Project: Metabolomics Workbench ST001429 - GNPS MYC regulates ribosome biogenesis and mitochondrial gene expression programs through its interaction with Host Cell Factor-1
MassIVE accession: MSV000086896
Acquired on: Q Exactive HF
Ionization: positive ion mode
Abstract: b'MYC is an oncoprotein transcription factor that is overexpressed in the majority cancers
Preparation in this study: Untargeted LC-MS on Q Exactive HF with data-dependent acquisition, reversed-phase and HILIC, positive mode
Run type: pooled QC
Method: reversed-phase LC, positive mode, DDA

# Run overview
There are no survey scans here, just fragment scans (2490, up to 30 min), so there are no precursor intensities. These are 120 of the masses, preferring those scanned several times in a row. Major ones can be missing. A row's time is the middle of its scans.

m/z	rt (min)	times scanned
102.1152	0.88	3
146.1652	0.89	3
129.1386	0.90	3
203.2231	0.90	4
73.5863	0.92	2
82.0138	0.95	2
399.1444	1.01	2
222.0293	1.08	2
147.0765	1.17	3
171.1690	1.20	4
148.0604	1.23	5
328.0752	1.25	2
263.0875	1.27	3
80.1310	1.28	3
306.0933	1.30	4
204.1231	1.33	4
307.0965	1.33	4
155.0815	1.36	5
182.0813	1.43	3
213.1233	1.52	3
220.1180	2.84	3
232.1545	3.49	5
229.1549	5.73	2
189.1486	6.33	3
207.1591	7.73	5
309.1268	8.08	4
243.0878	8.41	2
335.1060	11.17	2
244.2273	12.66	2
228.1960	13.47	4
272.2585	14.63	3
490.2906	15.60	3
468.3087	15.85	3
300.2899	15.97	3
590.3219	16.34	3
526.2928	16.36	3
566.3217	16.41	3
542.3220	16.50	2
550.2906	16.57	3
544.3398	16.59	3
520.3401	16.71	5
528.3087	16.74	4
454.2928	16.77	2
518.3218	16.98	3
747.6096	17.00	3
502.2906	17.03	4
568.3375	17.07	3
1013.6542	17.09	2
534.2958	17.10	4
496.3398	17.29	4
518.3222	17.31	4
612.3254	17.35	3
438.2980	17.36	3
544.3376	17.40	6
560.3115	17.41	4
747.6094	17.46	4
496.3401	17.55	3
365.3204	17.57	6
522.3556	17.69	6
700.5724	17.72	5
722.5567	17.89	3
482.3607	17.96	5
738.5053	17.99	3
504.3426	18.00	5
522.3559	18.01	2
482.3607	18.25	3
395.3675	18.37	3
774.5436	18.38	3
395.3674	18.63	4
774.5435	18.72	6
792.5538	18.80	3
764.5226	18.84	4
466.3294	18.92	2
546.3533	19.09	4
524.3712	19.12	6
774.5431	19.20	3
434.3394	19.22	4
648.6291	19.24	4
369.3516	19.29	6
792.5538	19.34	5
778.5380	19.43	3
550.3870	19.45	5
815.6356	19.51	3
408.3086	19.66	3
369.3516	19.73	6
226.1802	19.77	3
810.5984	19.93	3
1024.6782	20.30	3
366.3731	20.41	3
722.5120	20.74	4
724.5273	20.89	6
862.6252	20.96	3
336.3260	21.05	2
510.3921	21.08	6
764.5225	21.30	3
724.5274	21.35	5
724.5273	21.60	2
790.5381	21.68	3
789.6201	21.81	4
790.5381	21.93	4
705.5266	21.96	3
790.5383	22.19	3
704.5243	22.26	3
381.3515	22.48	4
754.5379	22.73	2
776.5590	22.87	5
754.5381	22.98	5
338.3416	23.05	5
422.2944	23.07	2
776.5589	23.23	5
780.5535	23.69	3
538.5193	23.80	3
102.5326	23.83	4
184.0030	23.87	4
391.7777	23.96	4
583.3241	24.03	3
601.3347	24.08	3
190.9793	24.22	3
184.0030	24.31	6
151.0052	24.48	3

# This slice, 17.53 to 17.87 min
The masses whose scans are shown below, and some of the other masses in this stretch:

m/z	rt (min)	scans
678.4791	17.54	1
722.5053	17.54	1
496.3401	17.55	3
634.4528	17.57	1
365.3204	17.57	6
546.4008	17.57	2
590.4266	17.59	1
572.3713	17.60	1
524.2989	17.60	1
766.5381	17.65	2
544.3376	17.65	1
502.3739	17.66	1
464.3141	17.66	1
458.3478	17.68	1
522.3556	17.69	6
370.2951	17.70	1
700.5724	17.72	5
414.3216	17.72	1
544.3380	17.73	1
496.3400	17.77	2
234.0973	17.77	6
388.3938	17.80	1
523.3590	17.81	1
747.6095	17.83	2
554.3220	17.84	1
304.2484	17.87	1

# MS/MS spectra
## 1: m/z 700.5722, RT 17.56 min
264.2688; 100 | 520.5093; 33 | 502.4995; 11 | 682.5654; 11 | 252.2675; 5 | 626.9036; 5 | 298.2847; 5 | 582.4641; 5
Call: Level 3: HexCer 18:1;O2/16:0 | C40H77NO8 | [M+H]+.
Peak assignments: 264.2688 C18H34N+; 502.4995 C34H64NO+; 520.5093 C34H66NO2+

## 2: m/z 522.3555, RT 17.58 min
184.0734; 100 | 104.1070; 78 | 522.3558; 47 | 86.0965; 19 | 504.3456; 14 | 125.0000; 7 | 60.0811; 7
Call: [M+H]+ of LPC 18:1, C26H52NO7P (rule-based lipid annotation).
Peak assignments: 60.0811 C3H10N+; 86.0965 C5H12N+; 104.1070 C5H14NO+; 125.0000 C2H6O4P+; 184.0734 C5H15NO4P+; 504.3456 C26H51NO6P+ loss of H2O; 522.3558 C26H53NO7P+ precursor

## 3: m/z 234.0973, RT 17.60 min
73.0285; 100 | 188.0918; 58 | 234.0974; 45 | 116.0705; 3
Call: Ion formula C9H16NO6+; adduct and structure open. (p = 0.99). Class: Carboxylic acids and derivatives.
Peak assignments: 73.0285 C3H5O2+; 188.0918 C8H14NO4+ loss of CH2O2; 234.0974 C9H16NO6+ precursor
Chance of each structure for C9H15NO6 [M+H]+: 2-[bis(2-formyloxyethyl)amino]ethyl formate, O=COCCN(CCOC=O)CCOC=O, p=42%; 3-[bis(2-formyloxyethyl)amino]propanoic acid, O=COCCN(CCOC=O)CCC(=O)O, p=5%; 3-[bis(2-carboxyethyl)amino]propanoic acid, O=C(O)CCN(CCC(=O)O)CCC(=O)O, p=4%; other, p=49%

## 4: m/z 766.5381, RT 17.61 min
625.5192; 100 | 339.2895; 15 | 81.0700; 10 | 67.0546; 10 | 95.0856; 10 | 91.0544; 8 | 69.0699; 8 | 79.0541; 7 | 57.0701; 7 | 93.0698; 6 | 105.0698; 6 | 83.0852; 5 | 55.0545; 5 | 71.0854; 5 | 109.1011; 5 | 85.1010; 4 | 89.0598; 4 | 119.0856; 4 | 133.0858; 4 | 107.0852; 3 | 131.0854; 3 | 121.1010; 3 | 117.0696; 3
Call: Fragments are those of a phosphatidylethanolamine. Mass fits PE 38:5, C43H76NO8P, as [M+H]+.
Peak assignments: 55.0545 C4H7+; 57.0701 C4H9+; 67.0546 C5H7+; 69.0699 C5H9+; 71.0854 C5H11+; 79.0541 C6H7+; 81.0700 C6H9+; 83.0852 C6H11+; 85.1010 C6H13+; 91.0544 C7H7+; 93.0698 C7H9+; 95.0856 C7H11+; 105.0698 C8H9+; 109.1011 C8H13+; 119.0856 C9H11+; 339.2895 C21H39O3+; 625.5192 C41H69O4+

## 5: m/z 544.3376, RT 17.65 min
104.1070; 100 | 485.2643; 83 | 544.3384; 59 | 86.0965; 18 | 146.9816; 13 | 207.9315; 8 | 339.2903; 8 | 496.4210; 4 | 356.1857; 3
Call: Appears at about the same time as scan 2, and the two masses fit one molecule, C26H52NO7P, as [M+H]+ there and [M+Na]+ here. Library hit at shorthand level: LPC 18:1 | C26H52NO7P | [M+Na]+. Class: lysophosphatidylcholine.
Peak assignments: 86.0965 C5H12N+; 104.1070 C5H14NO+; 146.9816 C2H5NaO4P+; 339.2903 C21H39O3+; 485.2643 C23H43NaO7P+ loss of C3H9N; 544.3384 C26H52NNaO7P+ precursor

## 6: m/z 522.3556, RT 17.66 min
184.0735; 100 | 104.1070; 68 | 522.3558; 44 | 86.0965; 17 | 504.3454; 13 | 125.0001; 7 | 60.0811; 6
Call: Level 3: LPC 18:1 | C26H52NO7P | [M+H]+.
Peak assignments: 60.0811 C3H10N+; 86.0965 C5H12N+; 104.1070 C5H14NO+; 125.0001 C2H6O4P+; 184.0735 C5H15NO4P+; 504.3454 C26H51NO6P+ loss of H2O; 522.3558 C26H53NO7P+ precursor

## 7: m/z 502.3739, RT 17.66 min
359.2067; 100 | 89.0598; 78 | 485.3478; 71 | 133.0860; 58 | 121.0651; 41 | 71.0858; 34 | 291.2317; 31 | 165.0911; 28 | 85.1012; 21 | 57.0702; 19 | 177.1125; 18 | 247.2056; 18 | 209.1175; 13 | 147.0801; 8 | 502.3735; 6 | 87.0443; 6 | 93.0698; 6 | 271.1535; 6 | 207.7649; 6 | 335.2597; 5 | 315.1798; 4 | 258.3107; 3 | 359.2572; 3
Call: C27H52NO7+; most likely C27H48O7 as [M+NH4]+. No structure assigned. (p = 0.98). Class: Benzene and substituted derivatives.
Peak assignments: 57.0702 C4H9+; 71.0858 C5H11+; 85.1012 C6H13+; 87.0443 C4H7O2+; 93.0698 C7H9+; 121.0651 C8H9O+; 147.0801 C10H11O+; 165.0911 C10H13O2+; 209.1175 C12H17O3+; 247.2056 C17H27O+; 271.1535 C14H23O5+; 315.1798 C16H27O6+; 359.2067 C18H31O7+; 485.3478 C27H49O7+ loss of NH3; 502.3735 C27H52NO7+ precursor
Chance of each structure for C27H48O7 [M+NH4]+: CCCCCCC(C)(C)c1ccc(OCCOCCOCCOCCOCCOCCO)cc1, p=21%; CCCCCCCCCc1ccc(OCCOCCOCCOCCOCCOCCO)cc1, p=14%; other, p=65%

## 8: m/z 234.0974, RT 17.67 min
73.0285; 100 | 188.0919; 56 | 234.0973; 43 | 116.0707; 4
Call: Ion formula C9H16NO6+; adduct and structure open. (p = 0.99). Class: Carboxylic acids and derivatives.
Peak assignments: 73.0285 C3H5O2+; 188.0919 C8H14NO4+ loss of CH2O2; 234.0973 C9H16NO6+ precursor
Chance of each structure for C9H15NO6 [M+H]+: 2-[bis(2-formyloxyethyl)amino]ethyl formate, O=COCCN(CCOC=O)CCOC=O, p=42%; 3-[bis(2-formyloxyethyl)amino]propanoic acid, O=COCCN(CCOC=O)CCC(=O)O, p=5%; 3-[bis(2-carboxyethyl)amino]propanoic acid, O=C(O)CCN(CCC(=O)O)CCC(=O)O, p=4%; other, p=49%

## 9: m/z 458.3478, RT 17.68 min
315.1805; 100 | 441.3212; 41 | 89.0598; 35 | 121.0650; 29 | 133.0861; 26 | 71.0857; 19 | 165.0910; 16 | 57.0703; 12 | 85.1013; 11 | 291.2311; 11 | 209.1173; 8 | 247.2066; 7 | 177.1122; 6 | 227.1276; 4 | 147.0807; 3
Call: [M+NH4]+ of C25H44O6; a weak lead is CCCCCCC(C)(C)c1ccc(OCCOCCOCCOCCOCCO)cc1 or something close to it. (p = 0.52). Class: Benzene and substituted derivatives.
Peak assignments: 57.0703 C4H9+; 71.0857 C5H11+; 85.1013 C6H13+; 121.0650 C8H9O+; 165.0910 C10H13O2+; 209.1173 C12H17O3+; 247.2066 C17H27O+; 315.1805 C16H27O6+; 441.3212 C25H45O6+ loss of NH3
Chance of each structure for C25H44O6 [M+NH4]+: CCCCCCC(C)(C)c1ccc(OCCOCCOCCOCCOCCO)cc1, p=40%; CCCCCCCCCc1ccc(OCCOCCOCCOCCOCCO)cc1, p=12%; CCC(C)CCC(CC)c1ccc(OCCOCCOCCOCCOCCO)cc1, p=3%; other, p=45%

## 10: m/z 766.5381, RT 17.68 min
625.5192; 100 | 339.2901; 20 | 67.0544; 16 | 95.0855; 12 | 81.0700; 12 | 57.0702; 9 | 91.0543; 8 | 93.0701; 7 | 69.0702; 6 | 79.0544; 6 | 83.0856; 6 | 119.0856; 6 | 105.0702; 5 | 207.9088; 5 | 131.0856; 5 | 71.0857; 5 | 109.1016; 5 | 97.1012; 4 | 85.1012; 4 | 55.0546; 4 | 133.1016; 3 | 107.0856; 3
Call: PE 38:5, C43H76NO8P, [M+H]+; phosphatidylethanolamine by its class-specific fragments. Sum composition; the individual chains are not resolved.
Peak assignments: 57.0702 C4H9+; 67.0544 C5H7+; 69.0702 C5H9+; 71.0857 C5H11+; 79.0544 C6H7+; 81.0700 C6H9+; 83.0856 C6H11+; 91.0543 C7H7+; 93.0701 C7H9+; 95.0855 C7H11+; 105.0702 C8H9+; 109.1016 C8H13+; 119.0856 C9H11+; 131.0856 C10H11+; 339.2901 C21H39O3+; 625.5192 C41H69O4+

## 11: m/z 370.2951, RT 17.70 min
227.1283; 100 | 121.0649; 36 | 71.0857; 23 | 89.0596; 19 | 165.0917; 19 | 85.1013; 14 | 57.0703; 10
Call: C21H40NO4+; most likely C21H36O4 as [M+NH4]+. No structure assigned. (p = 0.96). Class: Phenol ethers.
Peak assignments: 57.0703 C4H9+; 71.0857 C5H11+; 85.1013 C6H13+; 121.0649 C8H9O+; 165.0917 C10H13O2+; 227.1283 C12H19O4+

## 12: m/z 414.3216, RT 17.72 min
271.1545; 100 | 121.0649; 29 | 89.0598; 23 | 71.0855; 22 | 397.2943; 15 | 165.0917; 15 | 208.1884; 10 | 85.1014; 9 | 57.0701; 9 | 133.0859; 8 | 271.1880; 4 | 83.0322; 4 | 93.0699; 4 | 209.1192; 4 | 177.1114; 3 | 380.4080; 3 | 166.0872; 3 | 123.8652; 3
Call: Ion formula C23H44NO5+; adduct and structure open. (p = 1.00).
Peak assignments: 57.0701 C4H9+; 71.0855 C5H11+; 85.1014 C6H13+; 121.0649 C8H9O+; 165.0917 C10H13O2+; 271.1545 C14H23O5+; 397.2943 C23H41O5+ loss of NH3

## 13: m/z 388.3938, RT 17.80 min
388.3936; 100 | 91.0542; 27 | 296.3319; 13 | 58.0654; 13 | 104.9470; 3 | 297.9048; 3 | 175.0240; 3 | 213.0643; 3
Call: N-Benzyldimethylstearyl ammonium, CCCCCCCCCCCCCCCCCC[N+](C)(C)Cc1ccccc1 or a close isomer (C27H50N, [M]+). (p = 0.96). Class: Benzene and substituted derivatives.
Peak assignments: 58.0654 C3H8N+; 91.0542 C7H7+; 296.3319 C20H42N+ loss of C7H8; 388.3936 C27H50N+ precursor

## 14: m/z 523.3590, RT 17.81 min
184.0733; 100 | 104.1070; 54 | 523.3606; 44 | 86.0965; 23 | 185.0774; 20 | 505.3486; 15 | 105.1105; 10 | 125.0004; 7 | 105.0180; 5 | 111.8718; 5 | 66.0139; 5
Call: Ion formula C26H53NO7P+; adduct and structure open. (p = 0.98) Class: Glycerophospholipids. What was isolated is the M+1 isotope of that ion.

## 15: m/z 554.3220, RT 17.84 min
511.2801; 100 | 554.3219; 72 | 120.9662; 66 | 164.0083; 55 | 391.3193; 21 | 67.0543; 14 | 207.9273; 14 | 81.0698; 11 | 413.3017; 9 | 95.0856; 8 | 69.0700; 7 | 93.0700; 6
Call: Likely the lipid PE O-22:3 (C27H50NO7P, [M+Na]+). (p = 0.86).
Peak assignments: 67.0543 C5H7+; 69.0700 C5H9+; 81.0698 C6H9+; 93.0700 C7H9+; 95.0856 C7H11+; 164.0083 C2H8NNaO4P+; 391.3193 C23H44NaO3+; 413.3017 C25H42NaO3+; 511.2801 C25H45NaO7P+ loss of C2H5N; 554.3219 C27H50NNaO7P+ precursor

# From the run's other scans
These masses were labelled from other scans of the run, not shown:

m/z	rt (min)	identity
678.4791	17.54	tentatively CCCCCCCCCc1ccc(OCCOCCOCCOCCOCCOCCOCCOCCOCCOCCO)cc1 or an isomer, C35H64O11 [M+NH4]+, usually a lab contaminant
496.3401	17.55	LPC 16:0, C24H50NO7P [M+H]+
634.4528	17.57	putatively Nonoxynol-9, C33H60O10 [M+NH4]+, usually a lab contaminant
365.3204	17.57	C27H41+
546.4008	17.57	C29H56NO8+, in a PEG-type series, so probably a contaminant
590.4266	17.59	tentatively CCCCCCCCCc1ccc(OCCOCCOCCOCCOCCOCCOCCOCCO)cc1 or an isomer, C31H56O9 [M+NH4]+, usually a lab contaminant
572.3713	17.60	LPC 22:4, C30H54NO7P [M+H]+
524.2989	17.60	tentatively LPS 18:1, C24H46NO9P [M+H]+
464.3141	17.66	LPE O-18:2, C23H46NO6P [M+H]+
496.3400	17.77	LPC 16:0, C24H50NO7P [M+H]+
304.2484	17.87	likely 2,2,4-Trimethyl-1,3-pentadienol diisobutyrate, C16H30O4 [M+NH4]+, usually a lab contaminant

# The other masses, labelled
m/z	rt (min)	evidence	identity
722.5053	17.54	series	likely an ethoxylated polymer, in a series with steps of C2H4O
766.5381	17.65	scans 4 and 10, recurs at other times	PE 38:5, C43H76NO8P [M+H]+ (perhaps background, or a peak's tail)
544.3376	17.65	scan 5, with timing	probably [M+Na]+ of the molecule that gives 522.3556 (LPC 18:1)
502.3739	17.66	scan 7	probably C27H48O7 [M+NH4]+, in a PEG-type series, so probably a contaminant
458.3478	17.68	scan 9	tentatively CCCCCCC(C)(C)c1ccc(OCCOCCOCCOCCOCCO)cc1 or an isomer, C25H44O6 [M+NH4]+, usually a lab contaminant
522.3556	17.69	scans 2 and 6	LPC 18:1, C26H52NO7P [M+H]+
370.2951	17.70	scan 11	probably C21H36O4 [M+NH4]+, in a PEG-type series, so probably a contaminant
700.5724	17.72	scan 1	HexCer 18:1;O2/16:0, C40H77NO8 [M+H]+
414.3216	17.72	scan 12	C23H44NO5+, in a PEG-type series, so probably a contaminant
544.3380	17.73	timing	probably [M+Na]+ of the molecule that gives 522.3556 (LPC 18:1)
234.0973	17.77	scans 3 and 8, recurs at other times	C9H16NO6+ (perhaps background, or a peak's tail)
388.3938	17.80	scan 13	N-Benzyldimethylstearyl ammonium or an isomer, C27H50N [M]+, usually a lab contaminant
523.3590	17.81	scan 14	perhaps an isotope peak of C26H53NO7P+
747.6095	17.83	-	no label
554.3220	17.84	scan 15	likely PE O-22:3, C27H50NO7P [M+Na]+

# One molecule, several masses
- At 17.69 min, 3 masses probably come from one molecule, LPC 18:1 (C26H52NO7P): 522.3556 [M+H]+, 544.3376 [M+Na]+ and 544.3380 [M+Na]+.